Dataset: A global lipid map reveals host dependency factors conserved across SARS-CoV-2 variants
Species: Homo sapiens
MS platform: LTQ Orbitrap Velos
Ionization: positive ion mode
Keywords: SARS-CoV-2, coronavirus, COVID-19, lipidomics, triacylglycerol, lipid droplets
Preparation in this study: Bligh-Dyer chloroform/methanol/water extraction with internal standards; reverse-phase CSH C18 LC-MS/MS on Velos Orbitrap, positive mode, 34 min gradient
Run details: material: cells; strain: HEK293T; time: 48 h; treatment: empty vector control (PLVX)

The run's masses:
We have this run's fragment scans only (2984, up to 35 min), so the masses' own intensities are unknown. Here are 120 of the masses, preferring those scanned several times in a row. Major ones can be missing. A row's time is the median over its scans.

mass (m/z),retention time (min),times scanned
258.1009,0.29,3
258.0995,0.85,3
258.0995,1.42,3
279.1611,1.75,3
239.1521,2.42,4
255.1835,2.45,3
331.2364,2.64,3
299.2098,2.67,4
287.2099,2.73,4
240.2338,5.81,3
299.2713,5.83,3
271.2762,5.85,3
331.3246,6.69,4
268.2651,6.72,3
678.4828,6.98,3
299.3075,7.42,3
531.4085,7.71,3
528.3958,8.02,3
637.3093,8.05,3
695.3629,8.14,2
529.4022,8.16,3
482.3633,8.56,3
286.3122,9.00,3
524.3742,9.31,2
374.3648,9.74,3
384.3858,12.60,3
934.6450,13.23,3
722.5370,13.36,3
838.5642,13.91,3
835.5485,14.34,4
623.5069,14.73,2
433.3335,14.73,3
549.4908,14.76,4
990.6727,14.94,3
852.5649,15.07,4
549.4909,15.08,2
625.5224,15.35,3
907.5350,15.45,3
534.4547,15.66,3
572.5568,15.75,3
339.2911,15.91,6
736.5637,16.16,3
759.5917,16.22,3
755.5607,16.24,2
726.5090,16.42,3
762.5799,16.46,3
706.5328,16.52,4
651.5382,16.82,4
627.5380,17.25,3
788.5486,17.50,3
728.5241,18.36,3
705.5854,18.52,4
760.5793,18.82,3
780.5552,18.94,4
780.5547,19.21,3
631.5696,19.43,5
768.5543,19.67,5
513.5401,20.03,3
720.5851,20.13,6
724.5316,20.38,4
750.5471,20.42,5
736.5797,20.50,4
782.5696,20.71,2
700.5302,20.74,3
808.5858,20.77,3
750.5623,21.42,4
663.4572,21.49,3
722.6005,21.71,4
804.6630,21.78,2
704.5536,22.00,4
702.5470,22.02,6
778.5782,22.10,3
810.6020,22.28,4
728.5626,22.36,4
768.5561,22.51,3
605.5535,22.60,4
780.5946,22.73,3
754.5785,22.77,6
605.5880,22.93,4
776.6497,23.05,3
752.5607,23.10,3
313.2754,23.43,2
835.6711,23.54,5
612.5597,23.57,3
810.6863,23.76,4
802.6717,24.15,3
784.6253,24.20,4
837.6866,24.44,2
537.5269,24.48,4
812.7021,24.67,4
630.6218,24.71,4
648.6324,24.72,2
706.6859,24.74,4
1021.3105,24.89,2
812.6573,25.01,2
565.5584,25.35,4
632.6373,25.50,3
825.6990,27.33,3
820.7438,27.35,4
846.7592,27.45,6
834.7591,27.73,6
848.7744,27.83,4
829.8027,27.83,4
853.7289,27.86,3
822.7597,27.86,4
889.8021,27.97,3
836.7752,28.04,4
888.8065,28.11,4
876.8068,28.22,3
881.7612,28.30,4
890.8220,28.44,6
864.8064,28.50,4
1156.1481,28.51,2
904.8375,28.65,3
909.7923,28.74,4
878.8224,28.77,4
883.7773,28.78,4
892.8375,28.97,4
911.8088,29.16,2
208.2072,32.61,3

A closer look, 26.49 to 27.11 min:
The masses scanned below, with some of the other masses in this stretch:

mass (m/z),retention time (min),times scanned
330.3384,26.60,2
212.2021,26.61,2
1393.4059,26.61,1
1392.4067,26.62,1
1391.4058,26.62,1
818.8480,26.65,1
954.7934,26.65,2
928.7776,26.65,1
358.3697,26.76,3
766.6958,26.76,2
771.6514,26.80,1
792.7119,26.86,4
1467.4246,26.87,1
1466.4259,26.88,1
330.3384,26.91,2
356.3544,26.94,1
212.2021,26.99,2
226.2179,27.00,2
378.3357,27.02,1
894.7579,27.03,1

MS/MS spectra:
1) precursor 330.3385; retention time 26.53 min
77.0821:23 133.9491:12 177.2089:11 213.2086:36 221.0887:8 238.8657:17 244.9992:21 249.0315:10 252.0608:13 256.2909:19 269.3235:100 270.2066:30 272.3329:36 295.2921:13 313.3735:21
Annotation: Ion formula probably C20H44NO2+. Some main peaks are unassigned, so the spectrum may be mixed.

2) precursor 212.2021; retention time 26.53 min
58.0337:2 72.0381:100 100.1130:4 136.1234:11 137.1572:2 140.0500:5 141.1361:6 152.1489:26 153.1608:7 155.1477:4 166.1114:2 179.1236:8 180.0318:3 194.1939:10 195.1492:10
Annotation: Ion formula probably C13H26NO+. Some main peaks are unassigned, so the spectrum may be mixed.

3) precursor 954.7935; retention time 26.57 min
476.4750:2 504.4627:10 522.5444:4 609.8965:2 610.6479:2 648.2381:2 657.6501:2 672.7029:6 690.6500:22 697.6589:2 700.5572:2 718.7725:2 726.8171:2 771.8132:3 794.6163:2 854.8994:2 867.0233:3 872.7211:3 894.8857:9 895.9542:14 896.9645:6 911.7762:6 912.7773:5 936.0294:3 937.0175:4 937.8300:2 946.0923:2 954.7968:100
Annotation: Ion formula probably C56H109NO8P+. Another ion of the same compound would help confirm this.

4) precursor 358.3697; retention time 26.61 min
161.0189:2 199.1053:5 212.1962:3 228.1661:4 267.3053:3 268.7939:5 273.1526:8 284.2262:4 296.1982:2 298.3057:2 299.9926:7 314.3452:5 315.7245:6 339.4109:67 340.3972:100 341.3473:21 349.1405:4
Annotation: Ion formula probably C22H48NO2+.

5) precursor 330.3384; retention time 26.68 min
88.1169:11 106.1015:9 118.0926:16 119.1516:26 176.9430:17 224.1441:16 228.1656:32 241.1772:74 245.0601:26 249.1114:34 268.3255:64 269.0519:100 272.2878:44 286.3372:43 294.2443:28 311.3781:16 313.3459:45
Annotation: Ion formula probably C20H44NO2+. Some main peaks are unassigned, so the spectrum may be mixed.

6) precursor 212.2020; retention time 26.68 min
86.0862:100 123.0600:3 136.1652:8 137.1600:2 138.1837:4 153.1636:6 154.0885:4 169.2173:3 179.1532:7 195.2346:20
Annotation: Ion formula probably C13H26NO+. Some main peaks are unassigned, so the spectrum may be mixed.

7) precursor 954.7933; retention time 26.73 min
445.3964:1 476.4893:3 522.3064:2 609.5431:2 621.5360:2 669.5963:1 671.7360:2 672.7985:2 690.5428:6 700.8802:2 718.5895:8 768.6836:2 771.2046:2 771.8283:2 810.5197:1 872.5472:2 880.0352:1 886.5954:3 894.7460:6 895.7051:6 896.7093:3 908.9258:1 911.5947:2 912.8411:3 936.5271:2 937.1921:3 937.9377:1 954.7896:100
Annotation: Ion formula probably C56H109NO8P+. Another ion of the same compound would help confirm this.

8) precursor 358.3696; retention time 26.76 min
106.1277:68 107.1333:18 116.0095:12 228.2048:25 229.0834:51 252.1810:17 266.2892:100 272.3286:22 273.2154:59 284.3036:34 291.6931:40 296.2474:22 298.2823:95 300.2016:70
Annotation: Ion formula probably C22H48NO2+.

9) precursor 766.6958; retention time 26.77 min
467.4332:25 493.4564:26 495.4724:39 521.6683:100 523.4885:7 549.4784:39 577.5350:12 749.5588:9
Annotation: Ion formula probably C47H92NO6+.

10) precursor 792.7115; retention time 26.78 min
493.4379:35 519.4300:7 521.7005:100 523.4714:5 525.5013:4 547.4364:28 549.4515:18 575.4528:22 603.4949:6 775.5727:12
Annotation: Ion formula probably C49H94NO6+.

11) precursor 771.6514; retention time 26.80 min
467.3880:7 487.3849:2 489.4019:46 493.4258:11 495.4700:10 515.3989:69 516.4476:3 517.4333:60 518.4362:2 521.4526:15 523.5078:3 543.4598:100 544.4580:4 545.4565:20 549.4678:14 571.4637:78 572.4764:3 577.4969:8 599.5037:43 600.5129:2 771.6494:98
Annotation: Ion formula probably C47H88NaO6+. Another ion of the same compound would help confirm this.

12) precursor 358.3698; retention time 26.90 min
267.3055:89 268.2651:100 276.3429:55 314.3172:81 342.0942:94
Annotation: Ion formula C22H48NO2+; adduct and structure open.

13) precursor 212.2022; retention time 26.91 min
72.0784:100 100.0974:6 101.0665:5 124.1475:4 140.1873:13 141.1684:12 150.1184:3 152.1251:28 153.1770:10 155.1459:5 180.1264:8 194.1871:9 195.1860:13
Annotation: Ion formula probably C13H26NO+. Some main peaks are unassigned, so the spectrum may be mixed.

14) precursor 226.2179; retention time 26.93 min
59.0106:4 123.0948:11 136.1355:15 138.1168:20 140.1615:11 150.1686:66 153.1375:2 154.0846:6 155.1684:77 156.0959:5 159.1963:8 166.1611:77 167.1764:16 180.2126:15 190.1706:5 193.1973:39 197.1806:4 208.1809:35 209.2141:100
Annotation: Ion formula probably C14H28NO+. Some main peaks are unassigned, so the spectrum may be mixed.

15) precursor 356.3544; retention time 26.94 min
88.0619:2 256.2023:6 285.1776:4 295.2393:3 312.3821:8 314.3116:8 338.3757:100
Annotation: Ion formula C22H46NO2+; adduct and structure open. Some main peaks are unassigned, so the spectrum may be mixed.

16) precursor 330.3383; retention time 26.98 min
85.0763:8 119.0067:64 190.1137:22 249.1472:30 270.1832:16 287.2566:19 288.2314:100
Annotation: Ion formula probably C20H44NO2+. Some main peaks are unassigned, so the spectrum may be mixed.

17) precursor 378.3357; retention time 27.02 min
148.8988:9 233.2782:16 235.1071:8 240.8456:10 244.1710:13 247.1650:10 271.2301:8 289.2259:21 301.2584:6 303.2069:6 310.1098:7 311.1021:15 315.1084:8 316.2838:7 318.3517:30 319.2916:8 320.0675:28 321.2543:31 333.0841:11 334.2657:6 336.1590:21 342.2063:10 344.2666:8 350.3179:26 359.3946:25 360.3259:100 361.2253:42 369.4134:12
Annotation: Ion formula C22H45NNaO2+; adduct and structure open. Another ion of the same compound would help confirm this. Some main peaks are unassigned, so the spectrum may be mixed.

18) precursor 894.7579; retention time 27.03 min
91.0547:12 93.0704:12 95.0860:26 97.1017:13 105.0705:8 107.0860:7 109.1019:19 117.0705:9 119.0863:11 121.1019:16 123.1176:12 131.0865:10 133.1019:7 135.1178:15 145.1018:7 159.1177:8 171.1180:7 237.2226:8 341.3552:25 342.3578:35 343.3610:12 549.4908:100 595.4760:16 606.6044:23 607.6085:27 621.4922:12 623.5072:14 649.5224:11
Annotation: Ion formula C57H100NO6+; adduct and structure open. (p = 0.99).
Peaks:
- 91.0547 C7H7+
- 93.0704 C7H9+
- 95.0860 C7H11+
- 97.1017 C7H13+
- 105.0705 C8H9+
- 107.0860 C8H11+
- 109.1019 C8H13+
- 117.0705 C9H9+
- 119.0863 C9H11+
- 121.1019 C9H13+
- 123.1176 C9H15+
- 131.0865 C10H11+
- 133.1019 C10H13+
- 135.1178 C10H15+
- 145.1018 C11H13+
- 159.1177 C12H15+
- 171.1180 C13H15+
- 237.2226 C16H29O+
- 549.4908 C35H65O4+
- 595.4760 C39H63O4+
- 607.6085 C43H77N+•
- 621.4922 C41H65O4+
- 623.5072 C41H67O4+
- 649.5224 C43H69O4+

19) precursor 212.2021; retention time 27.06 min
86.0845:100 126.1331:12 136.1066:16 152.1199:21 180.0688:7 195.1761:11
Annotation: Ion formula C13H26NO+; adduct and structure open. Some main peaks are unassigned, so the spectrum may be mixed.

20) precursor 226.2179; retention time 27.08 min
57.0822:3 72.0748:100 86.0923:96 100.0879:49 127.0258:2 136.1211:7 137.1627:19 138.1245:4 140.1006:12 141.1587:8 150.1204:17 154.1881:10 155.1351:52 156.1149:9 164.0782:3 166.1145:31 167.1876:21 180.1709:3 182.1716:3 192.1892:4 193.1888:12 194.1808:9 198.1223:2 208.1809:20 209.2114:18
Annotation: Ion formula probably C14H28NO+. A better scan would help confirm this. Some main peaks are unassigned, so the spectrum may be mixed.

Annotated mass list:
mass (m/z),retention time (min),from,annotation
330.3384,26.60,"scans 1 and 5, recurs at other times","tentatively C20H44NO2+ (the spectrum may be mixed) (perhaps background, or a peak's tail)"
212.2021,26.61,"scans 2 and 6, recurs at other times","tentatively C13H26NO+ (the spectrum may be mixed) (perhaps background, or a peak's tail)"
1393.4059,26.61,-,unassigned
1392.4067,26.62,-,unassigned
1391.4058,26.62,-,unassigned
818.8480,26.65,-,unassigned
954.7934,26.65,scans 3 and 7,tentatively C56H109NO8P+
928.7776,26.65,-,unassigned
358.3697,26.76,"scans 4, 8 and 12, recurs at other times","tentatively C22H48NO2+ (perhaps background, or a peak's tail)"
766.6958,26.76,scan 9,tentatively C47H92NO6+
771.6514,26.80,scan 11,tentatively C47H88NaO6+
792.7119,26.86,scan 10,tentatively C49H94NO6+
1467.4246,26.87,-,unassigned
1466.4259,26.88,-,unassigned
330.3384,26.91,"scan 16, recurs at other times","tentatively C20H44NO2+ (the spectrum may be mixed) (perhaps background, or a peak's tail)"
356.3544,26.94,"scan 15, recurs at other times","probably C22H46NO2+ (the spectrum may be mixed) (perhaps background, or a peak's tail)"
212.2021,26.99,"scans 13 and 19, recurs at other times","tentatively C13H26NO+ (the spectrum may be mixed) (perhaps background, or a peak's tail)"
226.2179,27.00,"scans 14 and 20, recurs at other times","tentatively C14H28NO+ (the spectrum may be mixed) (perhaps background, or a peak's tail)"
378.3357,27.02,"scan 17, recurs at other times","probably C22H45NNaO2+ (the spectrum may be mixed) (perhaps background, or a peak's tail)"
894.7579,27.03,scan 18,C57H100NO6+